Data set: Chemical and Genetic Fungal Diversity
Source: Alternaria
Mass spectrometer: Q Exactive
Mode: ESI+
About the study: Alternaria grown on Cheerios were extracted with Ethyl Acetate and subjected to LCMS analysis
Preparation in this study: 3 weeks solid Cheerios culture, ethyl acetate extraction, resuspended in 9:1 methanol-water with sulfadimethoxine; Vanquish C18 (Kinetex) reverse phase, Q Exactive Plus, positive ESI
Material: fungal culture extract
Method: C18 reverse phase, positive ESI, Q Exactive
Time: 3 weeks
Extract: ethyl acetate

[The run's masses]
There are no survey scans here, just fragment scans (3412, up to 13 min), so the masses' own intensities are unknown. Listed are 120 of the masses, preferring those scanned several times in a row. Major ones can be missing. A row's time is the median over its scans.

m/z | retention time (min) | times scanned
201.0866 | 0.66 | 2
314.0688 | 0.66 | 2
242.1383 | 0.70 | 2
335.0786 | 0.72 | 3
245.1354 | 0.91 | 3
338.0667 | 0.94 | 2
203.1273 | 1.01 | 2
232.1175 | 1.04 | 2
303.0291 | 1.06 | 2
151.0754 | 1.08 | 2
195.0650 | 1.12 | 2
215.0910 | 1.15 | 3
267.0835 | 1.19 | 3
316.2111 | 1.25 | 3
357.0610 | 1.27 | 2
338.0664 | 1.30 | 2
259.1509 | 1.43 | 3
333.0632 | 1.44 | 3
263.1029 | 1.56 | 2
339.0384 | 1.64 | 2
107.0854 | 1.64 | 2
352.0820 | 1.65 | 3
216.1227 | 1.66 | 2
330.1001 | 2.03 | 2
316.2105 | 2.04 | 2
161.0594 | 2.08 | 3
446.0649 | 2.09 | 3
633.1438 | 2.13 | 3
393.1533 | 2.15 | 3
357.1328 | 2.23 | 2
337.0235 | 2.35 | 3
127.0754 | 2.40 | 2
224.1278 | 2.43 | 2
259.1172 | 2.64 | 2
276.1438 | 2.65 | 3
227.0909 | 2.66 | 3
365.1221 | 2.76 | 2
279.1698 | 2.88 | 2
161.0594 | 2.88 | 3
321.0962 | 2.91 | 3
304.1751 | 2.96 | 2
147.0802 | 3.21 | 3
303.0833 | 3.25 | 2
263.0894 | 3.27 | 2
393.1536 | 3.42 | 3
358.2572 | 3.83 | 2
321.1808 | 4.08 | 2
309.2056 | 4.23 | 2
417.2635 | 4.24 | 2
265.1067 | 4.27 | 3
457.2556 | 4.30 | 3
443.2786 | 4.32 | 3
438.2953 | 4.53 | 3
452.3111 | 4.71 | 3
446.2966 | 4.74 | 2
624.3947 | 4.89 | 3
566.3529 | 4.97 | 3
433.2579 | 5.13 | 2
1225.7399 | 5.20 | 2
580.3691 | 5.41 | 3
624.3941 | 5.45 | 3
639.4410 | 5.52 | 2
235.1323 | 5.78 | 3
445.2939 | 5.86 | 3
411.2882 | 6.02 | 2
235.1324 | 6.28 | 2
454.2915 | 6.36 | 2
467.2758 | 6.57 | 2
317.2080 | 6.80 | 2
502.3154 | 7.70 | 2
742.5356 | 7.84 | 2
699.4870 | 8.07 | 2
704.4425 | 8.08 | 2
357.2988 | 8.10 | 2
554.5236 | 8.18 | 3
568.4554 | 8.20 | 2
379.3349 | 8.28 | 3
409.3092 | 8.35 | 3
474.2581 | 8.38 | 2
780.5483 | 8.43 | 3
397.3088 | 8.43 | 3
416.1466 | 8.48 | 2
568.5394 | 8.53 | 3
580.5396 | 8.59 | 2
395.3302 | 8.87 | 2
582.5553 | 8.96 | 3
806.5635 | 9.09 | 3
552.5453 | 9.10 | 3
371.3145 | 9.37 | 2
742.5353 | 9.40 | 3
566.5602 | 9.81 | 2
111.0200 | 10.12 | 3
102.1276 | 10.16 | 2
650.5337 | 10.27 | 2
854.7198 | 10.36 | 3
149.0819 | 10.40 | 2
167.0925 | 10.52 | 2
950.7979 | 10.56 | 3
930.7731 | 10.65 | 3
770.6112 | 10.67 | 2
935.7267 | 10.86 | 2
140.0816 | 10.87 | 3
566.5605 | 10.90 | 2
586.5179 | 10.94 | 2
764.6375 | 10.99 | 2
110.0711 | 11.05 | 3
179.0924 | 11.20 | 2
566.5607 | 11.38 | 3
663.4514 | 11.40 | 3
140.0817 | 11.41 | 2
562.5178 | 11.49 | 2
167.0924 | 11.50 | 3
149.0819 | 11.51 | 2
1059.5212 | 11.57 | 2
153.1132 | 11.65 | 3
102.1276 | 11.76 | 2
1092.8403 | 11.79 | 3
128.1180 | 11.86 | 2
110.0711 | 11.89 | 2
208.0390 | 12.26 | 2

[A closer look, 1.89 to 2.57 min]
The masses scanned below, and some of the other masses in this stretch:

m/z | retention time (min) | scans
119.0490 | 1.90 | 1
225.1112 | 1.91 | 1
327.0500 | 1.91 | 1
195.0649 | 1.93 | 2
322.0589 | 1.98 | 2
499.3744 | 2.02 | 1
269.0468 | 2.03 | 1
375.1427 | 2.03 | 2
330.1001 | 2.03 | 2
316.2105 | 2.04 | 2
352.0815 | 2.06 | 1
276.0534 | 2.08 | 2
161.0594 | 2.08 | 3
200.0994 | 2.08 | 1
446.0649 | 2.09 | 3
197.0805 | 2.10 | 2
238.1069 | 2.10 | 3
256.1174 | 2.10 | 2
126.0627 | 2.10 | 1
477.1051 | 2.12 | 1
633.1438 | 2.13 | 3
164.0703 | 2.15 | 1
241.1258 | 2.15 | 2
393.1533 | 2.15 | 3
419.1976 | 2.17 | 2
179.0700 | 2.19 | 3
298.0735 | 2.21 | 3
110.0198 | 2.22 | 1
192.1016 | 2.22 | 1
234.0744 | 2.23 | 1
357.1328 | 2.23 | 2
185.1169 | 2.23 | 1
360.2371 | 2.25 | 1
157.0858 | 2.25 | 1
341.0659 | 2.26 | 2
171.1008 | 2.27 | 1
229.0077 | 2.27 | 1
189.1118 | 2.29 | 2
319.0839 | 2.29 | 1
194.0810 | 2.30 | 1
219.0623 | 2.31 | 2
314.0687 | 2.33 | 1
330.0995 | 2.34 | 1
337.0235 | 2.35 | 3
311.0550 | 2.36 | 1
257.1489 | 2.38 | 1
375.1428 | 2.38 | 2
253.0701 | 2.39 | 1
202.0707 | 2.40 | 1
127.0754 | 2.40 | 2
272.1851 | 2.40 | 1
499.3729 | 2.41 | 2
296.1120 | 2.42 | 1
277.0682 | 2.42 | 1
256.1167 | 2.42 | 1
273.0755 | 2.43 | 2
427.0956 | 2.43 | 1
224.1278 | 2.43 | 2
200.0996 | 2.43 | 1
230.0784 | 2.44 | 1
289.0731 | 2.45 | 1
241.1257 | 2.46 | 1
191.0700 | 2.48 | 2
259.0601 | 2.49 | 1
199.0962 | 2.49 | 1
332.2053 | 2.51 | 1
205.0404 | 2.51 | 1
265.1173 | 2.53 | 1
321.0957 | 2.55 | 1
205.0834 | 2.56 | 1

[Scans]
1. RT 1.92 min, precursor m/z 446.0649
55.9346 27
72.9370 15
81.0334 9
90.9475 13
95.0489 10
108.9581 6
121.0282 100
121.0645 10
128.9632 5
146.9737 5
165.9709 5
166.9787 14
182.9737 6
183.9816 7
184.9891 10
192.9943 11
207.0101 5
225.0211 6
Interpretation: By mass alone: 121.0645 C8H9O+, 95.0489 C6H7O+, 81.0334 C5H5O+.

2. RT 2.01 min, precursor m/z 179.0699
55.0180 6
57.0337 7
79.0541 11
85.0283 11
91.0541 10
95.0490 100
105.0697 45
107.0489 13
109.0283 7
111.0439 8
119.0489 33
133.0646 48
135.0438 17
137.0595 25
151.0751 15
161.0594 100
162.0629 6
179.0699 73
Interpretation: Ion formula C10H11O3+; adduct and structure open.
Fragment ions: 179.0699 C10H11O3+ (precursor) | 161.0594 C10H9O2+ loss of H2O | 151.0751 C9H11O2+ loss of CO | 137.0595 C8H9O2+ loss of C2H2O | 135.0438 C8H7O2+ loss of C2H4O | 133.0646 C9H9O+ loss of CH2O2 | 119.0489 C8H7O+ loss of C2H4O2 | 111.0439 C6H7O2+ loss of C4H4O | 109.0283 C6H5O2+ loss of C4H6O | 107.0489 C7H7O+ loss of C3H4O2 | 105.0697 C8H9+ loss of C2H2O3 | 95.0490 C6H7O+ loss of C4H4O2 | 91.0541 C7H7+ loss of C3H4O3 | 85.0283 C4H5O2+ loss of C6H6O | 79.0541 C6H7+ | 57.0337 C3H5O+ | 55.0180 C3H3O+

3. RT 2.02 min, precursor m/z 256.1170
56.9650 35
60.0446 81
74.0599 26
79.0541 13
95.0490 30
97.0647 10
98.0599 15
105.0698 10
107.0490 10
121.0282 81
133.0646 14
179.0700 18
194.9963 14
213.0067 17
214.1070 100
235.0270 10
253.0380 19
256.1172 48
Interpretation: Best ion formula, uncertain: C12H18NO5+.
Fragment ions: 256.1172 C12H18NO5+ (precursor) | 214.1070 C10H16NO4+ loss of C2H2O | 179.0700 C10H11O3+ loss of C2H7NO2 | 133.0646 C9H9O+ | 121.0282 C7H5O2+ | 107.0490 C7H7O+ | 105.0698 C8H9+ | 98.0599 C5H8NO+ | 97.0647 C6H9O+ | 95.0490 C6H7O+ | 79.0541 C6H7+ | 74.0599 C3H8NO+ | 60.0446 C2H6NO+

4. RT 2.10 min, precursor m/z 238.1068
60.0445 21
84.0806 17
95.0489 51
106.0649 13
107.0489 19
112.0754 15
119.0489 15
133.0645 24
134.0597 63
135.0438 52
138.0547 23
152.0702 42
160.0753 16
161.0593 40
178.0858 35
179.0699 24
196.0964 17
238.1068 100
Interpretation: Ion formula C12H16NO4+; adduct and structure open.
Fragment ions: 238.1068 C12H16NO4+ (precursor) | 196.0964 C10H14NO3+ loss of C2H2O | 179.0699 C10H11O3+ loss of C2H5NO | 178.0858 C10H12NO2+ loss of C2H4O2 | 161.0593 C10H9O2+ loss of C2H7NO2 | 160.0753 C10H10NO+ loss of C2H6O3 | 152.0702 C8H10NO2+ loss of C4H6O2 | 138.0547 C7H8NO2+ | 135.0438 C8H7O2+ | 134.0597 C8H8NO+ | 133.0645 C9H9O+ | 119.0489 C8H7O+ | 112.0754 C6H10NO+ | 107.0489 C7H7O+ | 106.0649 C7H8N+ | 95.0489 C6H7O+ | 84.0806 C5H10N+ | 60.0445 C2H6NO+

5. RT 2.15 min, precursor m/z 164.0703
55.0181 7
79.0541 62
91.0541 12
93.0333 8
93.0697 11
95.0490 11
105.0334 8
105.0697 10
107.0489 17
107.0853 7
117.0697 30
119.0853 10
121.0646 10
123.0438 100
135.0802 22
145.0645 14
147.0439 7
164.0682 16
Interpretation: Ion formula C9H10NO2+; adduct and structure open.
Fragment ions: 147.0439 C9H7O2+ loss of NH3 | 123.0438 C7H7O2+ loss of C2H3N | 121.0646 C8H9O+ loss of HNCO | 107.0489 C7H7O+ loss of C2H3NO | 105.0697 C8H9+ loss of CHNO2 | 105.0334 C7H5O+ loss of C2H5NO | 95.0490 C6H7O+ loss of C3H3NO | 93.0697 C7H9+ loss of C2HNO2 | 93.0333 C6H5O+ loss of C3H5NO | 91.0541 C7H7+ loss of C2H3NO2 | 79.0541 C6H7+ loss of C3H3NO2 | 55.0181 C3H3O+

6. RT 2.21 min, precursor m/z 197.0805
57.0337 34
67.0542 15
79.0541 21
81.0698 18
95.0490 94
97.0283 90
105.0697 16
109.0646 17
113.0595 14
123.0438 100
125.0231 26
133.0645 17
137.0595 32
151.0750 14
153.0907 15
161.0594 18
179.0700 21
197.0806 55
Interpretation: Ion formula C10H13O4+; adduct and structure open.
Fragment ions: 197.0806 C10H13O4+ (precursor) | 179.0700 C10H11O3+ loss of H2O | 161.0594 C10H9O2+ loss of 2 H2O | 153.0907 C9H13O2+ loss of CO2 | 151.0750 C9H11O2+ loss of CH2O2 | 137.0595 C8H9O2+ loss of C2H4O2 | 133.0645 C9H9O+ loss of CH2O2 + H2O | 125.0231 C6H5O3+ loss of C4H8O | 123.0438 C7H7O2+ loss of C3H6O2 | 113.0595 C6H9O2+ loss of C4H4O2 | 109.0646 C7H9O+ loss of C3H4O3 | 105.0697 C8H9+ loss of C2H4O4 | 97.0283 C5H5O2+ | 95.0490 C6H7O+ | 81.0698 C6H9+ | 79.0541 C6H7+ | 67.0542 C5H7+ | 57.0337 C3H5O+

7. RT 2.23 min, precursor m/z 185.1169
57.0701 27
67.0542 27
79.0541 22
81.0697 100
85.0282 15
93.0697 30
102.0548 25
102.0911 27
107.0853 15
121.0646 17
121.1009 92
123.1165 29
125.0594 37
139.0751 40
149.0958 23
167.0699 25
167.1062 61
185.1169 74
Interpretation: C10H17O3+; most likely C10H16O3 as [M+H]+. No structure assigned.
Fragment ions: 185.1169 C10H17O3+ (precursor) | 167.1062 C10H15O2+ loss of H2O | 149.0958 C10H13O+ loss of 2 H2O | 139.0751 C8H11O2+ loss of C2H6O | 125.0594 C7H9O2+ loss of C3H8O | 123.1165 C9H15+ loss of CH2O3 | 121.1009 C9H13+ loss of CH2O2 + H2O | 121.0646 C8H9O+ | 107.0853 C8H11+ loss of C2H6O3 | 93.0697 C7H9+ loss of C3H8O3 | 85.0282 C4H5O2+ | 81.0697 C6H9+ | 79.0541 C6H7+ | 67.0542 C5H7+ | 57.0701 C4H9+

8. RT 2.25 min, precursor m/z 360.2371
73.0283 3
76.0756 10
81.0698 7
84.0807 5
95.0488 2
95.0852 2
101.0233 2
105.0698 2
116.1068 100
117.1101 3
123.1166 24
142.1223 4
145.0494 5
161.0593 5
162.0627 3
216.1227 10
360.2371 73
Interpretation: C18H34NO6+; most likely C18H33NO6 as [M+H]+. No structure assigned.
Fragment ions: 360.2371 C18H34NO6+ (precursor) | 216.1227 C10H18NO4+ | 161.0593 C10H9O2+ | 145.0494 C6H9O4+ | 142.1223 C8H16NO+ | 123.1166 C9H15+ | 116.1068 C6H14NO+ | 84.0807 C5H10N+ | 81.0698 C6H9+ | 76.0756 C3H10NO+

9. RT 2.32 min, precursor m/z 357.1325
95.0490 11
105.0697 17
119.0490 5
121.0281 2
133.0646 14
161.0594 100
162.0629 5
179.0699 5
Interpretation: Ion formula C20H21O6+; adduct and structure open.
Fragment ions: 179.0699 C10H11O3+ | 161.0594 C10H9O2+ | 133.0646 C9H9O+ | 119.0490 C8H7O+ | 105.0697 C8H9+ | 95.0490 C6H7O+

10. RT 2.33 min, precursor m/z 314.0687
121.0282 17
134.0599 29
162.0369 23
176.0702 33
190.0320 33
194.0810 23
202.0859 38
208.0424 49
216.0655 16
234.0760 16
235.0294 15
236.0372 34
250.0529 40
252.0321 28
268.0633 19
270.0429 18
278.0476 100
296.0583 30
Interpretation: C13H16NO6S+; most likely C13H15NO6S as [M+H]+. No structure assigned.
Fragment ions: 296.0583 C13H14NO5S+ loss of H2O | 278.0476 C13H12NO4S+ loss of 2 H2O | 270.0429 C11H12NO5S+ loss of C2H4O | 268.0633 C12H14NO4S+ loss of CH2O2 | 252.0321 C11H10NO4S+ loss of C2H6O2 | 250.0529 C12H12NO3S+ loss of CH2O2 + H2O | 236.0372 C11H10NO3S+ loss of C2H6O3 | 235.0294 C11H9NO3S+• | 234.0760 C12H12NO4+ loss of CH4O2S | 216.0655 C12H10NO3+ | 208.0424 C10H10NO2S+ | 202.0859 C12H12NO2+ | 194.0810 C10H12NO3+ | 190.0320 C10H8NOS+ | 176.0702 C10H10NO2+ | 162.0369 C9H8NS+ | 134.0599 C8H8NO+ | 121.0282 C7H5O2+

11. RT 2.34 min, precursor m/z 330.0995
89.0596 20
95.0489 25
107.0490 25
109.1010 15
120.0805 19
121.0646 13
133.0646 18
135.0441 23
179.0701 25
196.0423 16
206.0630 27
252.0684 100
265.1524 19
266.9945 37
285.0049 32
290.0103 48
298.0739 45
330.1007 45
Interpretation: Reads as metal adduct ion.

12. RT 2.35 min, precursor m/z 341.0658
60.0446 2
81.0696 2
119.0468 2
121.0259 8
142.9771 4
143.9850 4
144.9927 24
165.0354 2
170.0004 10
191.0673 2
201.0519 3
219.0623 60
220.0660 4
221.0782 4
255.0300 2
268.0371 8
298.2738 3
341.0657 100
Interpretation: C13H18NaO7S+; most likely C13H18O7S as [M+Na]+. No structure assigned.
Fragment ions: 341.0657 C13H18NaO7S+ (precursor) | 268.0371 C10H13NaO5S+• | 221.0782 C10H14NaO4+ | 219.0623 C10H12NaO4+ | 201.0519 C10H10NaO3+ | 144.9927 C3H6NaO3S+ | 142.9771 C3H4NaO3S+ | 121.0259 C5H6NaO2+

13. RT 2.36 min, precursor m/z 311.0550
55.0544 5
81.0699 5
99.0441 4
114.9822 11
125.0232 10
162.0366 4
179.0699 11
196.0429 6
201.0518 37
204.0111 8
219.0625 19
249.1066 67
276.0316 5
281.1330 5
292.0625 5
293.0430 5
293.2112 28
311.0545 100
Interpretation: Best ion formula, uncertain: C12H16NaO6S+. Another ion of the same compound would help confirm this.

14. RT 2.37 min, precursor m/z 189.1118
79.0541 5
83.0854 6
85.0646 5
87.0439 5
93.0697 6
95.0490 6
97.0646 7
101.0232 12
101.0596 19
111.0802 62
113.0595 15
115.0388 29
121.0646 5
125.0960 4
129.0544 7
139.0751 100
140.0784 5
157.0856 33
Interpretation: C9H17O4+; most likely C9H16O4 as [M+H]+. No structure assigned.
Fragment ions: 157.0856 C8H13O3+ loss of CH4O | 139.0751 C8H11O2+ | 129.0544 C6H9O3+ loss of C3H8O | 125.0960 C8H13O+ loss of CH2O2 + H2O | 121.0646 C8H9O+ | 115.0388 C5H7O3+ loss of C4H10O | 113.0595 C6H9O2+ loss of C3H8O2 | 111.0802 C7H11O+ loss of C2H6O3 | 101.0596 C5H9O2+ loss of C4H8O2 | 101.0232 C4H5O3+ loss of C5H12O | 97.0646 C6H9O+ loss of C3H8O3 | 95.0490 C6H7O+ | 93.0697 C7H9+ | 87.0439 C4H7O2+ | 85.0646 C5H9O+ | 83.0854 C6H11+ | 79.0541 C6H7+

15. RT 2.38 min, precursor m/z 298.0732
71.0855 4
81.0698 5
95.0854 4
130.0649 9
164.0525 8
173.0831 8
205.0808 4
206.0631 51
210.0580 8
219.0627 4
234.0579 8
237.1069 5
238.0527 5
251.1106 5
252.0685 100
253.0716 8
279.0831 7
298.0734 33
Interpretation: C13H16NO5S+; most likely C13H15NO5S as [M+H]+. No structure assigned.
Fragment ions: 298.0734 C13H16NO5S+ (precursor) | 252.0685 C12H14NO3S+ loss of CH2O2 | 238.0527 C11H12NO3S+ loss of C2H4O2 | 234.0579 C12H12NO2S+ loss of CH2O2 + H2O | 210.0580 C10H12NO2S+ loss of C3H4O3 | 206.0631 C11H12NOS+ loss of C2H4O4 | 164.0525 C9H10NS+ | 130.0649 C9H8N+ | 95.0854 C7H11+ | 81.0698 C6H9+

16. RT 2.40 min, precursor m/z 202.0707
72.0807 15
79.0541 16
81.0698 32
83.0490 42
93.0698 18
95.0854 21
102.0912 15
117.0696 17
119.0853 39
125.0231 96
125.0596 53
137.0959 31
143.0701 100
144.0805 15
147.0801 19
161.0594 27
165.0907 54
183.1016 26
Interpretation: Best ion formula, uncertain: C8H12NO5+.
Fragment ions: 143.0701 C7H11O3+ loss of CHNO2 | 125.0596 C7H9O2+ loss of CH3NO3 | 125.0231 C6H5O3+ loss of C2H7NO2 | 95.0854 C7H11+ | 93.0698 C7H9+ | 83.0490 C5H7O+ | 81.0698 C6H9+ | 79.0541 C6H7+

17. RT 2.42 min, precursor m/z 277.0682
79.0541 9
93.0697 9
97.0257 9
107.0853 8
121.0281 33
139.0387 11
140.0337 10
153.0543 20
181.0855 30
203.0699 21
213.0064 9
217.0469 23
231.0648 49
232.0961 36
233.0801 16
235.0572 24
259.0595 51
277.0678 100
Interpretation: Best ion formula, uncertain: C12H14NaO6+. Another ion of the same compound would help confirm this.
Fragment ions: 277.0678 C12H14NaO6+ (precursor) | 235.0572 C10H12NaO5+ loss of C2H2O | 217.0469 C10H10NaO4+ loss of C2H4O2 | 203.0699 C12H11O3+ | 181.0855 C10H13O3+ loss of C2HNaO3 | 153.0543 C8H9O3+ | 139.0387 C7H7O3+ | 121.0281 C7H5O2+ | 107.0853 C8H11+ | 97.0257 C3H6NaO2+ | 93.0697 C7H9+ | 79.0541 C6H7+

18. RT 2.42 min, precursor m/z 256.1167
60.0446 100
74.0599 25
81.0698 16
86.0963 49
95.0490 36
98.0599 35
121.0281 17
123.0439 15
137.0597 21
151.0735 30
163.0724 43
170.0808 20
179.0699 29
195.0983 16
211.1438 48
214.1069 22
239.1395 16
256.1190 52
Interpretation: Best ion formula, uncertain: C12H18NO5+.
Fragment ions: 256.1190 C12H18NO5+ (precursor) | 214.1069 C10H16NO4+ loss of C2H2O | 179.0699 C10H11O3+ loss of C2H7NO2 | 170.0808 C8H12NO3+ loss of C4H6O2 | 137.0597 C8H9O2+ | 123.0439 C7H7O2+ | 121.0281 C7H5O2+ | 98.0599 C5H8NO+ | 95.0490 C6H7O+ | 86.0963 C5H12N+ | 81.0698 C6H9+ | 74.0599 C3H8NO+ | 60.0446 C2H6NO+

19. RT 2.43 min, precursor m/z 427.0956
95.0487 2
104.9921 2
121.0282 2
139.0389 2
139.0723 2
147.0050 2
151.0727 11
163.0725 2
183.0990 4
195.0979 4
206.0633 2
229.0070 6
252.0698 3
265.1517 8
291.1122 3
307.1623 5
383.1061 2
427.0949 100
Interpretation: Precursor loses CO2 to 383.1061. By mass alone: 139.0389 C7H7O3+, 95.0487 C6H7O+.

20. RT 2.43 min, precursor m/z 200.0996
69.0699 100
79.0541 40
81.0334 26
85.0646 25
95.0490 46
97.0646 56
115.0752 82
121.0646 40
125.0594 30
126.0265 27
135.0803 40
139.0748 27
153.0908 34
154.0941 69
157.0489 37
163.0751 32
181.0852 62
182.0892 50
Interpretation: C10H15O4+; most likely C10H14O4 as [M+H]+. No structure assigned. The selected precursor is its M+1 isotope peak.

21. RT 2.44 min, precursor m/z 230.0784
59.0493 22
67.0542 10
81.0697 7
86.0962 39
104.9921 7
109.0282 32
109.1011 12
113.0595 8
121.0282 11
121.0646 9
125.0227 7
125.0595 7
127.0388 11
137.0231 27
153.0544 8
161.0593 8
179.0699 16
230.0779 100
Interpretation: C11H13NNaO3+; most likely C11H13NO3 as [M+Na]+. No structure assigned.
Fragment ions: 230.0779 C11H13NNaO3+ (precursor) | 179.0699 C10H11O3+ loss of CH2NNa | 161.0593 C10H9O2+ loss of CH4NNaO | 153.0544 C8H9O3+ loss of C3H4NNa | 137.0231 C7H5O3+ loss of C4H8NNa | 127.0388 C6H7O3+ | 125.0595 C7H9O2+ | 125.0227 C6H5O3+ | 121.0646 C8H9O+ | 121.0282 C7H5O2+ | 113.0595 C6H9O2+ | 109.1011 C8H13+ | 109.0282 C6H5O2+ | 81.0697 C6H9+ | 67.0542 C5H7+ | 59.0493 C3H7O+

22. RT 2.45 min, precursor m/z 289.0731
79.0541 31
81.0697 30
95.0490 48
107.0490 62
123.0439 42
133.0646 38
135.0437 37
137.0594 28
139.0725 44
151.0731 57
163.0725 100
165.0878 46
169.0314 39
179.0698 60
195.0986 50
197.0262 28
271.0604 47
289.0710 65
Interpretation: By mass alone: 123.0439 C7H7O2+, 107.0490 C7H7O+, 95.0490 C6H7O+, 81.0697 C6H9+, 79.0541 C6H7+.

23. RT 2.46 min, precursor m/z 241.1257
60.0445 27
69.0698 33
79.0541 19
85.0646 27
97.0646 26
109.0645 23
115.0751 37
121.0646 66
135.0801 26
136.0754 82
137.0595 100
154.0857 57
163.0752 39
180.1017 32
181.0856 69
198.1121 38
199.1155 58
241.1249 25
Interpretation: Best ion formula, uncertain: C12H18NO4+. The selected precursor is its M+1 isotope peak.

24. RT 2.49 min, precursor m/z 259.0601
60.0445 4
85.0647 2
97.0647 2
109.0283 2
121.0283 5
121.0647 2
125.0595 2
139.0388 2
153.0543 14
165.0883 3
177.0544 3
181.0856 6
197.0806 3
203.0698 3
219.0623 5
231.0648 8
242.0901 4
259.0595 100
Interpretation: Ion formula C14H11O5+; adduct and structure open. This scan alone may not settle the call.

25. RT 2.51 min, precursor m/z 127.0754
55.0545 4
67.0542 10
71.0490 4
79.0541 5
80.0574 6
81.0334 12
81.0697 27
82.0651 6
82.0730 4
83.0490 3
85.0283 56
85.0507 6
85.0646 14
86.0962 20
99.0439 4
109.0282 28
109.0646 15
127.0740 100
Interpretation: Precursor loses H2O to 109.0646, C2H2O to 85.0646, C3H6 to 85.0283, CH2O2 to 81.0697. By mass alone: 109.0646 C7H9O+, 99.0439 C5H7O2+, 85.0646 C5H9O+, 85.0283 C4H5O2+, 83.0490 C5H7O+, 82.0651 C5H8N+, 81.0697 C6H9+, 81.0334 C5H5O+, 79.0541 C6H7+, 71.0490 C4H7O+, 67.0542 C5H7+, 55.0545 C4H7+.

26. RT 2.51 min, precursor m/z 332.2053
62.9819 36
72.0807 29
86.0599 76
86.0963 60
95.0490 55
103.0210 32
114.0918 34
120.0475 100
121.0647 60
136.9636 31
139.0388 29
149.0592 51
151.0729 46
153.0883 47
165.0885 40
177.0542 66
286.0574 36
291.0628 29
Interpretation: Best ion formula, uncertain: C16H30NO6+. This scan alone may not settle the call.
Fragment ions: 177.0542 C10H9O3+ | 149.0592 C9H9O2+ | 139.0388 C7H7O3+ | 121.0647 C8H9O+ | 95.0490 C6H7O+

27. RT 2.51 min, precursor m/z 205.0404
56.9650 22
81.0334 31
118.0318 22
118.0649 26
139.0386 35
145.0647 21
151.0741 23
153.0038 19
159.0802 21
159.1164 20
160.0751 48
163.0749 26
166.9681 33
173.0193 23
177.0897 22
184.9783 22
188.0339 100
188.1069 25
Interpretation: Unassigned.

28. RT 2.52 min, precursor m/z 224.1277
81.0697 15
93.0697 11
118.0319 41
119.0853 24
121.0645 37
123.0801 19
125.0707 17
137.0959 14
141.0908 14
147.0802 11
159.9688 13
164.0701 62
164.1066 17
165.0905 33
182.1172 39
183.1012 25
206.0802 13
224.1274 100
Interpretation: Ion formula C12H18NO3+; adduct and structure open. This scan alone may not settle the call.
Fragment ions: 224.1274 C12H18NO3+ (precursor) | 183.1012 C10H15O3+ loss of C2H3N | 182.1172 C10H16NO2+ loss of C2H2O | 165.0905 C10H13O2+ loss of C2H5NO | 164.1066 C10H14NO+ loss of C2H4O2 | 164.0701 C9H10NO2+ loss of C3H8O | 147.0802 C10H11O+ loss of C2H7NO2 | 141.0908 C8H13O2+ loss of C4H5NO | 137.0959 C9H13O+ loss of C3H5NO2 | 123.0801 C8H11O+ | 121.0645 C8H9O+ | 119.0853 C9H11+ | 93.0697 C7H9+ | 81.0697 C6H9+

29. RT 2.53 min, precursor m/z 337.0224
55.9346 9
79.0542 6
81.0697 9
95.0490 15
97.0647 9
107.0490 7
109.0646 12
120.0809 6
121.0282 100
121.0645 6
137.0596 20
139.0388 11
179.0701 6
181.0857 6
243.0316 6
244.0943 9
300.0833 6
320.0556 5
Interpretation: Reads as iron adduct ion (FeC13H15NO6+). This scan alone may not settle the call.

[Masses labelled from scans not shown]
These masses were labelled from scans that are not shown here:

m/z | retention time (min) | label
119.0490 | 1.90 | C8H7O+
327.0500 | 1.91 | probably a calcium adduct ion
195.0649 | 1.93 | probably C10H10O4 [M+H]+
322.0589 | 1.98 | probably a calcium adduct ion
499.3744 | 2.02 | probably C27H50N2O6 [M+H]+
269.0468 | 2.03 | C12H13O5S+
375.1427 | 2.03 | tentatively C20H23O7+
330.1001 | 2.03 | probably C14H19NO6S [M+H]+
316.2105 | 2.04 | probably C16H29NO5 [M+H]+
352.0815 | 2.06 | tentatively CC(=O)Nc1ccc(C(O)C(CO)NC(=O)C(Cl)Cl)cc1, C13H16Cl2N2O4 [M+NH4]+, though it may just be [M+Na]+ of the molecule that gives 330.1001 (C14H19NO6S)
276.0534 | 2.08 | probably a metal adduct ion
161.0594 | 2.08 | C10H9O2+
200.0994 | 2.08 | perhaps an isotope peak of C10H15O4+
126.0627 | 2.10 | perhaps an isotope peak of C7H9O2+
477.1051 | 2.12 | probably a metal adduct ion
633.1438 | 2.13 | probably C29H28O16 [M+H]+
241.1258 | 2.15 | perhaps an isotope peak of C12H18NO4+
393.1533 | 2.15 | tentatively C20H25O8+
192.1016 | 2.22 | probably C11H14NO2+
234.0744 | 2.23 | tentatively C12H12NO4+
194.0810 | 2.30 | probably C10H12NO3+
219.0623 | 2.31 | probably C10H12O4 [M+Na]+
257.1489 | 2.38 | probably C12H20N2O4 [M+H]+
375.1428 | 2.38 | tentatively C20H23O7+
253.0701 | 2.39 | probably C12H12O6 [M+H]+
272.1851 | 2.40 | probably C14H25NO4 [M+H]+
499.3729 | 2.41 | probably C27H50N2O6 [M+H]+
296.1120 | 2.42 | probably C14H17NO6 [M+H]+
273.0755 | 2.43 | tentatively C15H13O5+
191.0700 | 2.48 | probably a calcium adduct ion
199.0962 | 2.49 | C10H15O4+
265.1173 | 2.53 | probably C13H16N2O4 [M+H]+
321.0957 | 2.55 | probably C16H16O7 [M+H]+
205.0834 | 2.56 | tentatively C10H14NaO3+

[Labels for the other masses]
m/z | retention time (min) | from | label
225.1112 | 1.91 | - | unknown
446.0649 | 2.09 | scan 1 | unknown
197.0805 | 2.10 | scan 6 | C10H13O4+
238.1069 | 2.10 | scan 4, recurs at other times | C12H16NO4+ (perhaps background, or a peak's tail)
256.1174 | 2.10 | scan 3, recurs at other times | tentatively C12H18NO5+ (perhaps background, or a peak's tail)
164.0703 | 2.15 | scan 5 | C9H10NO2+
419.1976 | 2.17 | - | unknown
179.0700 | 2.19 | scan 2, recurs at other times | C10H11O3+ (perhaps background, or a peak's tail)
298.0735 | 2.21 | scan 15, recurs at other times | probably C13H15NO5S [M+H]+ (perhaps background, or a peak's tail)
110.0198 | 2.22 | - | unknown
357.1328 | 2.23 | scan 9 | C20H21O6+
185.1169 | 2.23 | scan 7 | probably C10H16O3 [M+H]+
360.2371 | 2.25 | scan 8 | probably C18H33NO6 [M+H]+
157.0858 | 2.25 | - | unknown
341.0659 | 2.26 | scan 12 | probably C13H18O7S [M+Na]+
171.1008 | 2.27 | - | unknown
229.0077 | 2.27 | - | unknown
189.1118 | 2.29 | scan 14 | probably C9H16O4 [M+H]+
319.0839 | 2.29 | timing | probably [M+H]+ of the molecule that gives 341.0659 (C13H18O7S)
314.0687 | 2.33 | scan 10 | probably C13H15NO6S [M+H]+
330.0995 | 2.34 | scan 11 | probably a metal adduct ion
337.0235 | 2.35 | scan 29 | probably an iron adduct ion
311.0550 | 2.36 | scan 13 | tentatively C12H16NaO6S+
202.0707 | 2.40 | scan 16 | tentatively C8H12NO5+
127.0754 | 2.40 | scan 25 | unknown
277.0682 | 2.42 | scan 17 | tentatively C12H14NaO6+
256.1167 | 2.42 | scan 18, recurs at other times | tentatively C12H18NO5+ (perhaps background, or a peak's tail)
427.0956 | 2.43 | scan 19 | unknown
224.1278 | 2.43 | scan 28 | probably C12H18NO3+
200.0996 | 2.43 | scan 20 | perhaps an isotope peak of C10H15O4+
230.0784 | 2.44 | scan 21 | probably C11H13NO3 [M+Na]+
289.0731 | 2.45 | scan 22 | unknown
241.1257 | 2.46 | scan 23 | perhaps an isotope peak of C12H18NO4+
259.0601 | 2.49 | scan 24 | probably C14H11O5+
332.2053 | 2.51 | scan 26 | tentatively C16H30NO6+
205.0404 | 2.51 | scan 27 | unknown

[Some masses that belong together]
- At 2.26 min, 2 masses probably come from one molecule, C13H18O7S: 341.0659 [M+Na]+ and 319.0839 [M+H]+.